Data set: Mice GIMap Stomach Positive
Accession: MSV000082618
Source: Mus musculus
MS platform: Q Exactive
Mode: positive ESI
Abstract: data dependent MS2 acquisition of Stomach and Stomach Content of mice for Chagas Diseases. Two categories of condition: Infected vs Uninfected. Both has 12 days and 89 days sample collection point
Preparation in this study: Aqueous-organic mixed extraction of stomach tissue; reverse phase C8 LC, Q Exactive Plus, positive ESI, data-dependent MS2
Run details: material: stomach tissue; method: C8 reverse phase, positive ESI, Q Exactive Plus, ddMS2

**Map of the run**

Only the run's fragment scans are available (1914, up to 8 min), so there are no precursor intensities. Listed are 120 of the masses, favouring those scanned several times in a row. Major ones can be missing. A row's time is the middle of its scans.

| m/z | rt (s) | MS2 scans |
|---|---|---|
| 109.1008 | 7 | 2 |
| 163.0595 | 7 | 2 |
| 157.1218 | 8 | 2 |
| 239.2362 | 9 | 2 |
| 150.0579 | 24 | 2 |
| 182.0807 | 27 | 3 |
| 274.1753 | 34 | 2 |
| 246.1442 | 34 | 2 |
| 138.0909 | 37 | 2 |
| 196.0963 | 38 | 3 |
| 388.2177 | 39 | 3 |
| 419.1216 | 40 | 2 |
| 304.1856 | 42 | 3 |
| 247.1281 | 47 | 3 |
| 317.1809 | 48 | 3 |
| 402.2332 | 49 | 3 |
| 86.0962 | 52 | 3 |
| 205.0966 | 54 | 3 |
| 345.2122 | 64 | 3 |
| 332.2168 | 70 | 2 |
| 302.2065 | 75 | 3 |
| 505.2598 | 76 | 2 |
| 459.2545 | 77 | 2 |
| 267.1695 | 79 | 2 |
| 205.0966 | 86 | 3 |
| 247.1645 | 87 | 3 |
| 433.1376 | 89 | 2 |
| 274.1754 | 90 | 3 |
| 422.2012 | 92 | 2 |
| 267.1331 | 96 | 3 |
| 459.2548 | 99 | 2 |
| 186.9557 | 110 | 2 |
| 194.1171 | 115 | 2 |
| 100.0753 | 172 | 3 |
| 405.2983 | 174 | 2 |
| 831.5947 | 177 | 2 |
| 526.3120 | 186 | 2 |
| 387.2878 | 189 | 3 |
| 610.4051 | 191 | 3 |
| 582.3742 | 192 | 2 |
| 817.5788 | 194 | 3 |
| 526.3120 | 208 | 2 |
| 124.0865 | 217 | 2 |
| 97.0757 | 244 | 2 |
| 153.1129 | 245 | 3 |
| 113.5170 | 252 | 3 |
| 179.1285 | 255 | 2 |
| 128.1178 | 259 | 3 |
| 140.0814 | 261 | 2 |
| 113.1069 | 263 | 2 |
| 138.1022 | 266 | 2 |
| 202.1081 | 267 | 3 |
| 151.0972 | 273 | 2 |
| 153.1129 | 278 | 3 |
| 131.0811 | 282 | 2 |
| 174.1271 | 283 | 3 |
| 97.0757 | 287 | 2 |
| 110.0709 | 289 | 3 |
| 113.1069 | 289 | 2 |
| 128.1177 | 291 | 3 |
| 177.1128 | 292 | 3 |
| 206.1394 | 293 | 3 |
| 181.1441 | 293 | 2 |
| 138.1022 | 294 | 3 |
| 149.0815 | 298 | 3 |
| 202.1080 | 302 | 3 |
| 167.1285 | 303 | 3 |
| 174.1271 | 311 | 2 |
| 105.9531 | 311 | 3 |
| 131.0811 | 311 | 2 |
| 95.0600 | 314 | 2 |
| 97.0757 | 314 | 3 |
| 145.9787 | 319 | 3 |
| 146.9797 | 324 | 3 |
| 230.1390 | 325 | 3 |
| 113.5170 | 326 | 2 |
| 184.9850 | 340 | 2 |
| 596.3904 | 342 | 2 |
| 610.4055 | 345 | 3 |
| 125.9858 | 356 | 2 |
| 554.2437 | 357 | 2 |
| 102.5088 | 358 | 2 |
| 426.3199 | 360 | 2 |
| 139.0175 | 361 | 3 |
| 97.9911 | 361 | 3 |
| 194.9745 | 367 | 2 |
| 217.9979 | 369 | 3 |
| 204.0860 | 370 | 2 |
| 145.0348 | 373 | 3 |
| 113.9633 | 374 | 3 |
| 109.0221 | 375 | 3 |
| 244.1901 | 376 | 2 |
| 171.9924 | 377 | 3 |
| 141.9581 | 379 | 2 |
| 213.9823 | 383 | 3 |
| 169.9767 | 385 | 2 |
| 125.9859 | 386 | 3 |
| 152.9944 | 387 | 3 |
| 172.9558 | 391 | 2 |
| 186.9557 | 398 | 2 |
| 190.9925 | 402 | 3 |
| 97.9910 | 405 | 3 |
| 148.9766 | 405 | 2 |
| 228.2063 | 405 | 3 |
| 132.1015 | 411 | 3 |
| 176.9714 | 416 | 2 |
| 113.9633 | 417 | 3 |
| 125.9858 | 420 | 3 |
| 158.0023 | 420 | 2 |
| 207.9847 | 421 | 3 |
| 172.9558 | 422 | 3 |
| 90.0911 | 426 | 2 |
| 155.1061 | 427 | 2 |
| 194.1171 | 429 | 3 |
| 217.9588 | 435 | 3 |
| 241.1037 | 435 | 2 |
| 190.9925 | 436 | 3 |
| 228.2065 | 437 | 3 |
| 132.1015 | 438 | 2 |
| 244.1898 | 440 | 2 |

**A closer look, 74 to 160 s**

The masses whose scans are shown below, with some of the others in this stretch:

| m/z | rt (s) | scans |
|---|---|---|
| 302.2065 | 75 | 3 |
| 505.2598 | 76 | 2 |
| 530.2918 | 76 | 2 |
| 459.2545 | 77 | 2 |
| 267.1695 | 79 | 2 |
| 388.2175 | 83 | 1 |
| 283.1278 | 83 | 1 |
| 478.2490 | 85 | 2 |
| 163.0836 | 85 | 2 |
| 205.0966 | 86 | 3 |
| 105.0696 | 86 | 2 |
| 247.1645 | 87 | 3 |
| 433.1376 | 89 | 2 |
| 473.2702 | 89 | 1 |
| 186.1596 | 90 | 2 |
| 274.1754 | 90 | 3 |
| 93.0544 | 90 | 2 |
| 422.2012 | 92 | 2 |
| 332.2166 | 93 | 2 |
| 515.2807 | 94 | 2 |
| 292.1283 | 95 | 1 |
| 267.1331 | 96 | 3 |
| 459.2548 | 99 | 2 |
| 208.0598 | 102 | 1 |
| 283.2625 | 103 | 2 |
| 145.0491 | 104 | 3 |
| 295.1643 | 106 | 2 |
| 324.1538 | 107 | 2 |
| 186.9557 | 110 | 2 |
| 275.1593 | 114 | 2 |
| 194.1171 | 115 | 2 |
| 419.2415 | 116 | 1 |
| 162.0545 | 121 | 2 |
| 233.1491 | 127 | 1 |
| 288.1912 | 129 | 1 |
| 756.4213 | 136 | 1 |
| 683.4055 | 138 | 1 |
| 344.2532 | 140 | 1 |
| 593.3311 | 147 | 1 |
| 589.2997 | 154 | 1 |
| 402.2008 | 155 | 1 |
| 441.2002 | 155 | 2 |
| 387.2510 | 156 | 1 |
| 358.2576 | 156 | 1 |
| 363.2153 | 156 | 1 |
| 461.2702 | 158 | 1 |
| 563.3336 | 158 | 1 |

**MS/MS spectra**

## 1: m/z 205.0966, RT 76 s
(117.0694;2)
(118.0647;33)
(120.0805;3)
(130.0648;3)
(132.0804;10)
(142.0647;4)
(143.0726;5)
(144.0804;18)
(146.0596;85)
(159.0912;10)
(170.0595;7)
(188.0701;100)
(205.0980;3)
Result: Tryptophan, C11H12N2O2, [M+H]+, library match (level 2). SMILES c12ccccc1[nH]cc2CC(N)C(=O)O.
Annotated peaks:
  m/z 117.0694 C9H9+ (loss of C2H4N2O2)
  m/z 118.0647 C8H8N+ (piece *c1c[nH]c2ccccc12)
  m/z 130.0648 C9H8N+ indolylmethyl (quinolinium)
  m/z 132.0804 C9H10N+ (piece *Cc1c[nH]c2ccccc12)
  m/z 142.0647 C10H8N+ (loss of CH5NO2)
  m/z 144.0804 C10H10N+ (loss of CH3NO2)
  m/z 146.0596 C9H8NO+ (loss of C2H5NO)
  m/z 159.0912 C10H11N2+ tryptophan immonium
  m/z 170.0595 C11H8NO+ (loss of H2O + NH3)
  m/z 188.0701 C11H10NO2+ (loss of NH3)
  m/z 205.0980 precursor

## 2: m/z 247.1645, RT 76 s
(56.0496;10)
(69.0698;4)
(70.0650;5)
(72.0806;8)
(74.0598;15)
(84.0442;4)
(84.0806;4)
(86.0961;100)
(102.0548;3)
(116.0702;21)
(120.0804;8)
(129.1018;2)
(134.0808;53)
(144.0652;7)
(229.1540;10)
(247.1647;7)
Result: Ion C11H23N2O4+, likely [M+H]+ of C11H22N2O4; structure open. Likely class: Carboxylic acids and derivatives.
Annotated peaks:
  m/z 56.0496 C3H6N+ (loss of C8H17NO4)
  m/z 70.0650 C4H8N+ (loss of C7H15NO4)
  m/z 72.0806 C4H10N+ (loss of C7H13NO4)
  m/z 74.0598 C3H8NO+ (loss of C8H15NO3)
  m/z 86.0961 C5H12N+ (loss of C6H11NO4)
  m/z 116.0702 C5H10NO2+ (loss of C6H13NO2)
  m/z 120.0804 C8H10N+
  m/z 134.0808 C5H12NO3+ (loss of C6H11NO)
  m/z 144.0652 C6H10NO3+ (loss of C5H13NO)
  m/z 229.1540 C11H21N2O3+ (loss of H2O)
  m/z 247.1647 precursor

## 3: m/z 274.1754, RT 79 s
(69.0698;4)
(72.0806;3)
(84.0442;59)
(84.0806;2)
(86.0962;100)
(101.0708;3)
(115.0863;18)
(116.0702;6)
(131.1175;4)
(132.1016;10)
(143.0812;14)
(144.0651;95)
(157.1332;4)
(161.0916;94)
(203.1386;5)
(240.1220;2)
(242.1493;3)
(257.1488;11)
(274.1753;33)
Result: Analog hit: isoleucyl-lysine | CCC(C)C(N)C(=O)NC(CCCCN)C(=O)O | [M+H]+ | delta +13.9793 | +O -H2. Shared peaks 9, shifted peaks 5. So [M+H]+ of C12H23N3O4. The link is tentative.
Annotated peaks:
  m/z 69.0698 C5H9+
  m/z 72.0806 C4H10N+
  m/z 84.0442 C4H6NO+ (loss of C8H18N2O3)
  m/z 84.0806 C5H10N+ (loss of C7H14N2O4)
  m/z 86.0962 C5H12N+ (loss of C7H12N2O4)
  m/z 101.0708 C4H9N2O+ (loss of C8H15NO3)
  m/z 115.0863 C5H11N2O+ (loss of C7H13NO3)
  m/z 132.1016 C6H14NO2+ (loss of C6H10N2O2)
  m/z 143.0812 C6H11N2O2+ (loss of C6H13NO2)
  m/z 144.0651 C6H10NO3+ (loss of C6H14N2O)
  m/z 161.0916 C6H13N2O3+ (loss of C6H11NO)
  m/z 257.1488 C12H21N2O4+ (loss of NH3)
  m/z 274.1753 precursor

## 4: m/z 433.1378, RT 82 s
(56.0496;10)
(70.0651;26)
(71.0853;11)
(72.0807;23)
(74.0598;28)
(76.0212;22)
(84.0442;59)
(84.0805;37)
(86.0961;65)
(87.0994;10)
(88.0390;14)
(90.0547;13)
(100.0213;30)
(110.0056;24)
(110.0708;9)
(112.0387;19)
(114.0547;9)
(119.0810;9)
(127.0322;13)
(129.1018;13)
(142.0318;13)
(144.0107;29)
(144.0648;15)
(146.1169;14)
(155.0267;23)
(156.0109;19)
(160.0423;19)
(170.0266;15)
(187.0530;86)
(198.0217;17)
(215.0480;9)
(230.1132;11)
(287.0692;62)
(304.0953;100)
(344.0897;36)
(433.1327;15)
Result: Ion C16H25N4O8S+, likely [M+H]+ of C16H24N4O8S; structure open.
Annotated peaks:
  m/z 56.0496 C3H6N+
  m/z 70.0651 C4H8N+
  m/z 71.0853 C5H11+
  m/z 72.0807 C4H10N+
  m/z 74.0598 C3H8NO+
  m/z 76.0212 C2H6NS+
  m/z 84.0442 C4H6NO+
  m/z 84.0805 C5H10N+
  m/z 86.0961 C5H12N+
  m/z 88.0390 C3H6NO2+
  m/z 90.0547 C3H8NO2+
  m/z 100.0213 C4H6NS+
  m/z 110.0056 C5H4NS+
  m/z 110.0708 C5H8N3+
  m/z 112.0387 C5H6NO2+
  m/z 114.0547 C5H8NO2+
  m/z 119.0810 C4H11N2O2+
  m/z 127.0322 C5H7N2S+
  m/z 129.1018 C6H13N2O+
  m/z 142.0318 C6H8NOS+
  m/z 144.0107 C5H6NO2S+
  m/z 144.0648 C6H10NO3+
  m/z 146.1169 C7H16NO2+
  m/z 155.0267 C6H7N2OS+
  m/z 156.0109 C6H6NO2S+
  m/z 160.0423 C6H10NO2S+
  m/z 170.0266 C7H8NO2S+
  m/z 198.0217 C8H8NO3S+
  m/z 230.1132 C9H16N3O4+
  m/z 287.0692 C11H15N2O5S+ (loss of C5H10N2O3)
  m/z 304.0953 C11H18N3O5S+ (loss of C5H7NO3)
  m/z 344.0897 C13H18N3O6S+ (loss of C3H7NO2)
  m/z 433.1327 precursor

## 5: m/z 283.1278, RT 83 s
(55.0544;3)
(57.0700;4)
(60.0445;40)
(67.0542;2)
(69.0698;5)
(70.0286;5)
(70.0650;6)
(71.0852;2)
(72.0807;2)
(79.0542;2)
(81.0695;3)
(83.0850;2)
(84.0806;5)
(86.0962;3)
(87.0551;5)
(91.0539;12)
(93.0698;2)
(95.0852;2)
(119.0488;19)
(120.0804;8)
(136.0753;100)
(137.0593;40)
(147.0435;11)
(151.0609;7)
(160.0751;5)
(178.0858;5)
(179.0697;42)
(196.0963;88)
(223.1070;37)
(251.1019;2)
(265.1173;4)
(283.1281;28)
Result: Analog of Ser-Tyr (NC(CO)C(=O)NC(Cc1ccc(O)cc1)C(=O)O); mass difference +14.0157, +CH2. 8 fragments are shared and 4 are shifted. Likely C13H18N2O5, observed as [M+H]+. Reads as one more CH2 (methylated form or homolog). The scaffold is a hypothesis.
Annotated peaks:
  m/z 60.0445 C2H6NO+
  m/z 87.0551 C3H7N2O+ (loss of C10H12O4)
  m/z 119.0488 C8H7O+ (loss of C5H12N2O4)
  m/z 136.0753 C8H10NO+ (loss of C5H9NO4)
  m/z 137.0593 C8H9O2+ (loss of C5H10N2O3)
  m/z 147.0435 C9H7O2+ (loss of C4H12N2O3)
  m/z 160.0751 C10H10NO+ (loss of C3H9NO4)
  m/z 178.0858 C10H12NO2+ (loss of C3H7NO3)
  m/z 179.0697 C10H11O3+ (loss of C3H8N2O2)
  m/z 196.0963 C10H14NO3+ (loss of C3H5NO2)
  m/z 223.1070 C11H15N2O3+ (loss of C2H4O2)
  m/z 251.1019 C12H15N2O4+ (loss of CH4O)
  m/z 265.1173 C13H17N2O4+ (loss of H2O)
  m/z 283.1281 precursor

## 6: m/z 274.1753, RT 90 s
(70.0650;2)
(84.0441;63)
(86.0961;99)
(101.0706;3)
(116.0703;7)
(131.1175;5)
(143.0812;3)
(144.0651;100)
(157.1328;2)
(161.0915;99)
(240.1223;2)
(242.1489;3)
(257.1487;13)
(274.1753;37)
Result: Ion C12H24N3O4+, likely [M+H]+ of C12H23N3O4; structure open.
Candidates for C12H23N3O4 [M+H]+, with the chance of each:
  COC(=O)C(CCC(N)=O)NC(=O)C(N)CC(C)C (in silico): 13%
  CCC(C)C(N)C(=O)NC(CCC(N)=O)C(=O)OC (in silico): 5%
  none of these: 82%
Annotated peaks:
  m/z 84.0441 C4H6NO+ (loss of C8H18N2O3)
  m/z 86.0961 C5H12N+ (loss of C7H12N2O4)
  m/z 116.0703 C5H10NO2+ (loss of C7H14N2O2)
  m/z 131.1175 C6H15N2O+ (loss of C6H9NO3)
  m/z 144.0651 C6H10NO3+ (loss of C6H14N2O)
  m/z 161.0915 C6H13N2O3+ (loss of C6H11NO)
  m/z 257.1487 C12H21N2O4+ (loss of NH3)
  m/z 274.1753 precursor

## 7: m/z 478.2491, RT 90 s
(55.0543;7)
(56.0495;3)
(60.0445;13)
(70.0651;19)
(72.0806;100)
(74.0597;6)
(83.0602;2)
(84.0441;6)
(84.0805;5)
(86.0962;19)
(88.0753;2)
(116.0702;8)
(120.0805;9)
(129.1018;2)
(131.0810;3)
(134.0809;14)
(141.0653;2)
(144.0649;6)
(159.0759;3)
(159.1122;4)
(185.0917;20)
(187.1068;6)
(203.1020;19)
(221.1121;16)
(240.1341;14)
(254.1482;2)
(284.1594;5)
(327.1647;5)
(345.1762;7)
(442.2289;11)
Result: Ion C19H36N5O9+, likely [M+H]+ of C19H35N5O9; structure open.
Annotated peaks:
  m/z 55.0543 C4H7+
  m/z 60.0445 C2H6NO+
  m/z 70.0651 C4H8N+
  m/z 72.0806 C4H10N+
  m/z 74.0597 C3H8NO+
  m/z 84.0441 C4H6NO+
  m/z 84.0805 C5H10N+
  m/z 86.0962 C5H12N+
  m/z 116.0702 C5H10NO2+
  m/z 120.0805 C8H10N+
  m/z 134.0809 C5H12NO3+
  m/z 144.0649 C6H10NO3+
  m/z 159.1122 C7H15N2O2+
  m/z 185.0917 C8H13N2O3+
  m/z 187.1068 C8H15N2O3+
  m/z 203.1020 C8H15N2O4+
  m/z 221.1121 C8H17N2O5+
  m/z 240.1341 C11H18N3O3+
  m/z 284.1594 C13H22N3O4+ (loss of C6H14N2O5)
  m/z 345.1762 C14H25N4O6+ (loss of C5H11NO3)
  m/z 442.2289 C19H32N5O7+ (loss of 2 H2O)

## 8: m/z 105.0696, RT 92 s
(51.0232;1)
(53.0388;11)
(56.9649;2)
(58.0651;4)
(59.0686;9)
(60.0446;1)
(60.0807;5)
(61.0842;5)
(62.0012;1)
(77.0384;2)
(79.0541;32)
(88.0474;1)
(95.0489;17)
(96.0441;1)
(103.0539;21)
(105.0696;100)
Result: Ion formula C8H9+; adduct and structure open. May be an in-source fragment.

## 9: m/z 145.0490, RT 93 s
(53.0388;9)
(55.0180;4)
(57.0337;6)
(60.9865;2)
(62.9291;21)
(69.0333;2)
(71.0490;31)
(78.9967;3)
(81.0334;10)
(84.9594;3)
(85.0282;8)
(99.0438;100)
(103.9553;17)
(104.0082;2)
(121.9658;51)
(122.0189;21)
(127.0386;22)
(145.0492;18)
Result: Ion formula C6H9O4+; adduct and structure open. May be an in-source fragment.
Annotated peaks:
  m/z 53.0388 C4H5+ (loss of C2H4O4)
  m/z 57.0337 C3H5O+ (loss of C3H4O3)
  m/z 71.0490 C4H7O+ (loss of C2H2O3)
  m/z 81.0334 C5H5O+ (loss of CH2O2 + H2O)
  m/z 85.0282 C4H5O2+ (loss of C2H4O2)
  m/z 99.0438 C5H7O2+ (loss of CH2O2)
  m/z 127.0386 C6H7O3+ (loss of H2O)
  m/z 145.0492 precursor

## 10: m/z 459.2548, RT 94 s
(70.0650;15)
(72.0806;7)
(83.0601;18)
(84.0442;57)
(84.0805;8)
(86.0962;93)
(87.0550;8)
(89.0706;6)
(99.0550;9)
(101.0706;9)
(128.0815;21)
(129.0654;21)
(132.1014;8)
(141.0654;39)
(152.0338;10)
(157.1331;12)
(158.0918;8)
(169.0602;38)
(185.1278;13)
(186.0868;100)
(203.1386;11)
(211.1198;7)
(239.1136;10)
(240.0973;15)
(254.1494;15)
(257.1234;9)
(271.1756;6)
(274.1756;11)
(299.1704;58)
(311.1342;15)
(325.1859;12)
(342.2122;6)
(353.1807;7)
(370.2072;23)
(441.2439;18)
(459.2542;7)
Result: Ion C19H35N6O7+, likely [M+H]+ of C19H34N6O7; structure open. Likely class: Polypeptides.
Candidates for C19H34N6O7 [M+H]+, with the chance of each:
  CC(C)CC(NC(=O)C(CC(N)=O)NC(=O)C(C)N)C(=O)NC(C)C(=O)NC(C)C(=O)O (in silico): 16%
  none of these: 84%
Annotated peaks:
  m/z 70.0650 C4H8N+
  m/z 72.0806 C4H10N+
  m/z 83.0601 C4H7N2+
  m/z 84.0442 C4H6NO+
  m/z 84.0805 C5H10N+
  m/z 86.0962 C5H12N+
  m/z 87.0550 C3H7N2O+
  m/z 89.0706 C3H9N2O+
  m/z 99.0550 C4H7N2O+
  m/z 101.0706 C4H9N2O+
  m/z 128.0815 C5H10N3O+
  m/z 129.0654 C5H9N2O2+
  m/z 132.1014 C6H14NO2+
  m/z 141.0654 C6H9N2O2+
  m/z 152.0338 C7H6NO3+
  m/z 157.1331 C8H17N2O+
  m/z 158.0918 C6H12N3O2+
  m/z 169.0602 C7H9N2O3+
  m/z 185.1278 C9H17N2O2+
  m/z 186.0868 C7H12N3O3+
  m/z 203.1386 C9H19N2O3+
  m/z 239.1136 C10H15N4O3+
  m/z 240.0973 C10H14N3O4+
  m/z 254.1494 C12H20N3O3+
  m/z 257.1234 C10H17N4O4+
  m/z 271.1756 C12H23N4O3+ (loss of C7H12N2O4)
  m/z 274.1756 C12H24N3O4+ (loss of C7H11N3O3)
  m/z 299.1704 C13H23N4O4+ (loss of C6H12N2O3)
  m/z 311.1342 C13H19N4O5+ (loss of C6H16N2O2)
  m/z 325.1859 C15H25N4O4+ (loss of C4H10N2O3)
  m/z 342.2122 C15H28N5O4+ (loss of C4H7NO3)
  m/z 353.1807 C16H25N4O5+ (loss of C3H10N2O2)
  m/z 370.2072 C16H28N5O5+ (loss of C3H7NO2)
  m/z 441.2439 C19H33N6O6+ (loss of H2O)
  m/z 459.2542 precursor

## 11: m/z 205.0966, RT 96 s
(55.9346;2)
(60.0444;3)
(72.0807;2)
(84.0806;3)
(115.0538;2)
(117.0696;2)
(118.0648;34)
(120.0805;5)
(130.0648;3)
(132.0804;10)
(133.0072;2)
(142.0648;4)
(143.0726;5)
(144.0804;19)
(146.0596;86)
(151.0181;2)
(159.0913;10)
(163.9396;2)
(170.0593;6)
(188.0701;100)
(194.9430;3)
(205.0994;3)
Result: Tryptophan, C11H12N2O2, [M+H]+, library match (level 2). SMILES NC(Cc1c[nH]c2ccccc12)C(=O)O.
Annotated peaks:
  m/z 115.0538 C9H7+ (loss of C2H6N2O2)
  m/z 117.0696 C9H9+ (loss of C2H4N2O2)
  m/z 118.0648 C8H8N+ (piece *c1c[nH]c2ccccc12)
  m/z 130.0648 C9H8N+ indolylmethyl (quinolinium)
  m/z 132.0804 C9H10N+ (piece *Cc1c[nH]c2ccccc12)
  m/z 142.0648 C10H8N+ (loss of CH5NO2)
  m/z 144.0804 C10H10N+ (loss of CH3NO2)
  m/z 146.0596 C9H8NO+ (loss of C2H5NO)
  m/z 159.0913 C10H11N2+ tryptophan immonium
  m/z 170.0593 C11H8NO+ (loss of H2O + NH3)
  m/z 188.0701 C11H10NO2+ (loss of NH3)

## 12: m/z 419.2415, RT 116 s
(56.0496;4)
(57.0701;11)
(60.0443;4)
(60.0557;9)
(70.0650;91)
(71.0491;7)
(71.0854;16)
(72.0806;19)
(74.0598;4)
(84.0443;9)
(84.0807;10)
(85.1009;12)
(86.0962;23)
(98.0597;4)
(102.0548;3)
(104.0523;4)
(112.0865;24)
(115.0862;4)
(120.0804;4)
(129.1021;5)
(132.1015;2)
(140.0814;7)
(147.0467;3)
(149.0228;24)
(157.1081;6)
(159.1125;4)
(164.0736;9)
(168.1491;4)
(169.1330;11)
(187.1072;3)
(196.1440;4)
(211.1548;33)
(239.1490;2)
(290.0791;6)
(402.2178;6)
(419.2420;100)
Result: Low-mass fragments fit 169.1330 C9H17N2O+, 157.1081 C6H13N4O+, 140.0814 C6H10N3O+, 112.0865 C5H10N3+, 86.0962 C5H12N+, 85.1009 C6H13+, 84.0807 C5H10N+, 84.0443 C4H6NO+, 72.0806 C4H10N+, 71.0854 C5H11+, 71.0491 C4H7O+, 70.0650 C4H8N+, 57.0701 C4H9+. Often a marker: 86.0962 (leucine or isoleucine immonium), 70.0650 (proline immonium); isomers are possible. Ranked ion formulas (unconfirmed): C17H35N6O4S+, score 0.36; C25H31N4O2+, score 0.14. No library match.

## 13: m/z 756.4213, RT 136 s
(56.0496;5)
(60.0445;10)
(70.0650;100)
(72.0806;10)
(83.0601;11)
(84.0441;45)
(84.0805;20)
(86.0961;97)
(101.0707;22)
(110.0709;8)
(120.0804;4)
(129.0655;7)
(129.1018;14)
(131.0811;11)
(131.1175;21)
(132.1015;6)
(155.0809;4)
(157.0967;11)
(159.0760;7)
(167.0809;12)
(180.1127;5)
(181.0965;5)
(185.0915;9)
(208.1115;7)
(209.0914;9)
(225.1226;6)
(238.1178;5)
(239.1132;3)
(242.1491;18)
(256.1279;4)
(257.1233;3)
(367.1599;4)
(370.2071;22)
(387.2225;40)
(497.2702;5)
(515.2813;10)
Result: Ion C33H58N9O11+, likely [M+H]+ of C33H57N9O11; structure open. Likely class: Polypeptides.
Annotated peaks:
  m/z 56.0496 C3H6N+
  m/z 60.0445 C2H6NO+
  m/z 70.0650 C4H8N+
  m/z 72.0806 C4H10N+
  m/z 83.0601 C4H7N2+
  m/z 84.0441 C4H6NO+
  m/z 84.0805 C5H10N+
  m/z 86.0961 C5H12N+
  m/z 101.0707 C4H9N2O+
  m/z 110.0709 C5H8N3+
  m/z 129.0655 C5H9N2O2+
  m/z 129.1018 C6H13N2O+
  m/z 131.0811 C5H11N2O2+
  m/z 131.1175 C6H15N2O+
  m/z 132.1015 C6H14NO2+
  m/z 157.0967 C7H13N2O2+
  m/z 159.0760 C6H11N2O3+
  m/z 167.0809 C8H11N2O2+
  m/z 180.1127 C9H14N3O+
  m/z 181.0965 C9H13N2O2+
  m/z 185.0915 C8H13N2O3+
  m/z 208.1115 C15H14N+
  m/z 209.0914 C10H13N2O3+
  m/z 225.1226 C11H17N2O3+
  m/z 238.1178 C11H16N3O3+
  m/z 242.1491 C11H20N3O3+
  m/z 515.2813 C22H39N6O8+

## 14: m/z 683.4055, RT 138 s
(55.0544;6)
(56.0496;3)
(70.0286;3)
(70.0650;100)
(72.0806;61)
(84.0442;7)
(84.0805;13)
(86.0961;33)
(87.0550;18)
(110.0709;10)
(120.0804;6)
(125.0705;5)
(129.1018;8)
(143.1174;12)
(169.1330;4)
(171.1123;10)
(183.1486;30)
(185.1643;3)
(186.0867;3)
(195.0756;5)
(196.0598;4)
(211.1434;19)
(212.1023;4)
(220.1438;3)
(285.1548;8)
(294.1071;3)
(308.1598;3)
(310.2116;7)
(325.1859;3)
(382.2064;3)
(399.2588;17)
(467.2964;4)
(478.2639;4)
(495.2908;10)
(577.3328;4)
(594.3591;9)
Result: Tentative composition C31H55N8O9+.
Annotated peaks:
  m/z 55.0544 C4H7+
  m/z 70.0650 C4H8N+
  m/z 72.0806 C4H10N+
  m/z 84.0442 C4H6NO+
  m/z 84.0805 C5H10N+
  m/z 86.0961 C5H12N+
  m/z 87.0550 C3H7N2O+
  m/z 110.0709 C5H8N3+
  m/z 120.0804 C8H10N+
  m/z 125.0705 C6H9N2O+
  m/z 129.1018 C6H13N2O+
  m/z 143.1174 C7H15N2O+
  m/z 171.1123 C8H15N2O2+
  m/z 183.1486 C10H19N2O+
  m/z 195.0756 C9H11N2O3+
  m/z 196.0598 C9H10NO4+
  m/z 211.1434 C11H19N2O2+
  m/z 285.1548 C12H21N4O4+
  m/z 310.2116 C16H28N3O3+
  m/z 495.2908 C23H39N6O6+ (loss of C8H16N2O3)
  m/z 594.3591 C28H48N7O7+ (loss of C3H7NO2)

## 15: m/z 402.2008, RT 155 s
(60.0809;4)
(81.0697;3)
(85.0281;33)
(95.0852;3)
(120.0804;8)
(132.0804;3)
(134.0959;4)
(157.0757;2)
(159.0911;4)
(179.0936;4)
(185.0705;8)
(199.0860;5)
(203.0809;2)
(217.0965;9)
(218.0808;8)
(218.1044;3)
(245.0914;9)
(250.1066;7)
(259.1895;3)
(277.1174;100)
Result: Tentative composition C21H28N3O5+.
Annotated peaks:
  m/z 60.0809 C3H10N+
  m/z 85.0281 C4H5O2+
  m/z 120.0804 C8H10N+
  m/z 134.0959 C9H12N+
  m/z 159.0911 C10H11N2+
  m/z 185.0705 C11H9N2O+
  m/z 199.0860 C12H11N2O+
  m/z 217.0965 C12H13N2O2+ (loss of C9H15NO3)
  m/z 218.0808 C12H12NO3+ (loss of C9H16N2O2)
  m/z 245.0914 C13H13N2O3+ (loss of C8H15NO2)
  m/z 250.1066 C13H16NO4+ (loss of C8H12N2O)
  m/z 277.1174 C14H17N2O4+ (loss of C7H11NO)

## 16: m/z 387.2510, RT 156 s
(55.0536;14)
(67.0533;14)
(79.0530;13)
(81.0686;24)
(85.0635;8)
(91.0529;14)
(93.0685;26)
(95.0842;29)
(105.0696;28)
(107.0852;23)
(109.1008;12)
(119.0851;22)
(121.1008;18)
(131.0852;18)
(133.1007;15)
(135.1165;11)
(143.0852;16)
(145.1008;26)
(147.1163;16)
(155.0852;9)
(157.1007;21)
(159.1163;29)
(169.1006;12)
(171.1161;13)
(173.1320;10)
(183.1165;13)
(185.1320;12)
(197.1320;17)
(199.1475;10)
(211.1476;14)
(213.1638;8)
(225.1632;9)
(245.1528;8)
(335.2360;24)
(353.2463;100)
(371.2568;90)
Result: Ion formula C24H35O4+; adduct and structure open. Likely class: Steroids and steroid derivatives.
Annotated peaks:
  m/z 55.0536 C4H7+
  m/z 67.0533 C5H7+
  m/z 79.0530 C6H7+
  m/z 105.0696 C8H9+
  m/z 107.0852 C8H11+
  m/z 109.1008 C8H13+
  m/z 119.0851 C9H11+
  m/z 121.1008 C9H13+
  m/z 131.0852 C10H11+
  m/z 133.1007 C10H13+
  m/z 135.1165 C10H15+
  m/z 143.0852 C11H11+
  m/z 145.1008 C11H13+
  m/z 147.1163 C11H15+
  m/z 155.0852 C12H11+
  m/z 157.1007 C12H13+
  m/z 159.1163 C12H15+
  m/z 169.1006 C13H13+
  m/z 171.1161 C13H15+
  m/z 173.1320 C13H17+
  m/z 183.1165 C14H15+
  m/z 185.1320 C14H17+
  m/z 197.1320 C15H17+ (loss of C9H18O4)
  m/z 199.1475 C15H19+ (loss of C9H16O4)
  m/z 211.1476 C16H19+ (loss of C8H16O4)
  m/z 213.1638 C16H21+ (loss of C8H14O4)
  m/z 225.1632 C17H21+ (loss of C7H14O4)
  m/z 245.1528 C16H21O2+ (loss of C8H14O2)

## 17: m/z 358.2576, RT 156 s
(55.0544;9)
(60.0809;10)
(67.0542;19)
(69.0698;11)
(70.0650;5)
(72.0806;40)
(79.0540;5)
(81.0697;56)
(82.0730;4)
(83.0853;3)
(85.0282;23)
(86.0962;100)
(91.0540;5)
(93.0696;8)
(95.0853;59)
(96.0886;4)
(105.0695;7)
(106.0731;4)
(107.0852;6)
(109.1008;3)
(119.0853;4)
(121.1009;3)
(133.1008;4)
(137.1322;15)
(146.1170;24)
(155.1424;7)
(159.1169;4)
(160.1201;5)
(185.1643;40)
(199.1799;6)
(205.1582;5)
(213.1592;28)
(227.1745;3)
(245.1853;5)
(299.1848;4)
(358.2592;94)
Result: Probably CAR 12:1;O, C19H35NO5, as [M+H]+.
Annotated peaks:
  m/z 55.0544 C4H7+
  m/z 60.0809 C3H10N+
  m/z 67.0542 C5H7+
  m/z 69.0698 C5H9+
  m/z 70.0650 C4H8N+
  m/z 72.0806 C4H10N+
  m/z 79.0540 C6H7+
  m/z 81.0697 C6H9+
  m/z 85.0282 C4H5O2+
  m/z 86.0962 C5H12N+
  m/z 91.0540 C7H7+
  m/z 93.0696 C7H9+
  m/z 95.0853 C7H11+
  m/z 105.0695 C8H9+
  m/z 107.0852 C8H11+
  m/z 119.0853 C9H11+
  m/z 133.1008 C10H13+
  m/z 137.1322 C10H17+
  m/z 146.1170 C7H16NO2+
  m/z 155.1424 C10H19O+
  m/z 358.2592 precursor

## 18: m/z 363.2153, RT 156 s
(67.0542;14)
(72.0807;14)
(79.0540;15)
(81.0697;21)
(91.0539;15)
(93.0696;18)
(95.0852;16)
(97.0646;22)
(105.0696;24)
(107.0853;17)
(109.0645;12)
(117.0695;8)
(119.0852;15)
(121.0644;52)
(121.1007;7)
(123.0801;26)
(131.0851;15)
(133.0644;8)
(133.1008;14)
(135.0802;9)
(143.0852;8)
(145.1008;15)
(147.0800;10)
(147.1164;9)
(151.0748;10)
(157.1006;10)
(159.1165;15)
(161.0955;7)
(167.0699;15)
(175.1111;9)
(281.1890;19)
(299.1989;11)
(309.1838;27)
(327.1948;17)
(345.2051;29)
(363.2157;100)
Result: Losses from the precursor: H2O to 345.2051, 2 H2O to 327.1948, 3 H2O to 309.1838, CH2O2 + H2O to 299.1989. Low-mass fragments fit 167.0699 C9H11O3+, 159.1165 C12H15+, 157.1006 C12H13+, 147.1164 C11H15+, 145.1008 C11H13+, 143.0852 C11H11+, 135.0802 C9H11O+, 133.1008 C10H13+, 131.0851 C10H11+, 123.0801 C8H11O+, 121.1007 C9H13+, 121.0644 C8H9O+, 119.0852 C9H11+, 117.0695 C9H9+, 109.0645 C7H9O+, 107.0853 C8H11+, 105.0696 C8H9+, 97.0646 C6H9O+, 95.0852 C7H11+, 93.0696 C7H9+, 91.0539 C7H7+, 81.0697 C6H9+, 79.0540 C6H7+, 72.0807 C4H10N+, 67.0542 C5H7+. Often a marker: 91.0539 (benzyl or tropylium); isomers are possible. No formula scored well. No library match.

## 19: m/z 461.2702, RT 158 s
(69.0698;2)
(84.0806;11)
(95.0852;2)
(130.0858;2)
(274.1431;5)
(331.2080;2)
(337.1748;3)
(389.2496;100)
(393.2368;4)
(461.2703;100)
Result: Low-mass fragments fit 84.0806 C5H10N+. No formula scored well. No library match.

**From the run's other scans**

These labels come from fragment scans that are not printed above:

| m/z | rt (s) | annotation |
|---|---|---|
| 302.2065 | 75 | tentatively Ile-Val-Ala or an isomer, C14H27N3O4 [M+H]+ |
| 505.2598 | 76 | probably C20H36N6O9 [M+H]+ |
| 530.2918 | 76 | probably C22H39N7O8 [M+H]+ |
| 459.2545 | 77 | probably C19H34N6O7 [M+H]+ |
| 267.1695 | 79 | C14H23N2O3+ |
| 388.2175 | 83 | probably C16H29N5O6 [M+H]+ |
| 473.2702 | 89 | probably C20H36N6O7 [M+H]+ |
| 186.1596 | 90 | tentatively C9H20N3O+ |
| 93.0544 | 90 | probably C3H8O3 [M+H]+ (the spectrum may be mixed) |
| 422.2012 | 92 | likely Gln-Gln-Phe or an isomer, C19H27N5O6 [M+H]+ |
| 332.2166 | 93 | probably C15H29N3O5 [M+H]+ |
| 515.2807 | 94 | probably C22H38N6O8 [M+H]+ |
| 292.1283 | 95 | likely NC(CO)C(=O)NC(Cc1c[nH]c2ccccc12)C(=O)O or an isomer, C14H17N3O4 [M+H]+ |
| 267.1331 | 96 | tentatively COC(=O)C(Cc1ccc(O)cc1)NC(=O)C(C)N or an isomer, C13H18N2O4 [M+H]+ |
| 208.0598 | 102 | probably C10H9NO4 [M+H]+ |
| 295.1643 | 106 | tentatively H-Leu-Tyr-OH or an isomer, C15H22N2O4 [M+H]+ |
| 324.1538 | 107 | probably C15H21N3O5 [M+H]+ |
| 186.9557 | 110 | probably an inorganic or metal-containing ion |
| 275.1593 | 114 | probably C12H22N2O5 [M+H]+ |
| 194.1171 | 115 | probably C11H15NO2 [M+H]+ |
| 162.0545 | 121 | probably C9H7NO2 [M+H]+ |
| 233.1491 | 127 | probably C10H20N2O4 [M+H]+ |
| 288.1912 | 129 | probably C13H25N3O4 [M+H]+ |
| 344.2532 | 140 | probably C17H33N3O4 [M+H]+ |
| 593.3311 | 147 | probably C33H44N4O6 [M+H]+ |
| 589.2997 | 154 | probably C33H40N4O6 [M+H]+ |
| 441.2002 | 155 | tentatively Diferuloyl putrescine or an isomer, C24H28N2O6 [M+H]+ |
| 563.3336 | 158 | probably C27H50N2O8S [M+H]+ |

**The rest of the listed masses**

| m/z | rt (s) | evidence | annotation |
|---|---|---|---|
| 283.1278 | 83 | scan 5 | probably C13H18N2O5 [M+H]+ |
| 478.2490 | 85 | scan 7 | probably C19H35N5O9 [M+H]+ |
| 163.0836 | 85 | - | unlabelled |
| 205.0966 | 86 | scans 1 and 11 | putatively Tryptophan, C11H12N2O2 [M+H]+ |
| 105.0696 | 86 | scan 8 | probably C8H9+ |
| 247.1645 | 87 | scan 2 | probably C11H22N2O4 [M+H]+ |
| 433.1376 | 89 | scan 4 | probably C16H24N4O8S [M+H]+ |
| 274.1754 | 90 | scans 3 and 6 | probably C12H23N3O4 [M+H]+ |
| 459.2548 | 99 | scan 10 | probably C19H34N6O7 [M+H]+ |
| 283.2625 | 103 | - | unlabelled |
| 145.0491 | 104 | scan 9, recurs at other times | C6H9O4+ (perhaps background, or a peak's tail) |
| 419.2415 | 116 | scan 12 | unlabelled |
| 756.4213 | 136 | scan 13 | probably C33H57N9O11 [M+H]+ |
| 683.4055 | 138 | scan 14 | tentatively C31H55N8O9+ |
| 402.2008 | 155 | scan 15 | tentatively C21H28N3O5+ |
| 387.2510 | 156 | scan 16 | C24H35O4+ |
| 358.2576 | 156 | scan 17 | likely CAR 12:1;O, C19H35NO5 [M+H]+ |
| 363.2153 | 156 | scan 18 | unlabelled |
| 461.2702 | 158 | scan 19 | unlabelled |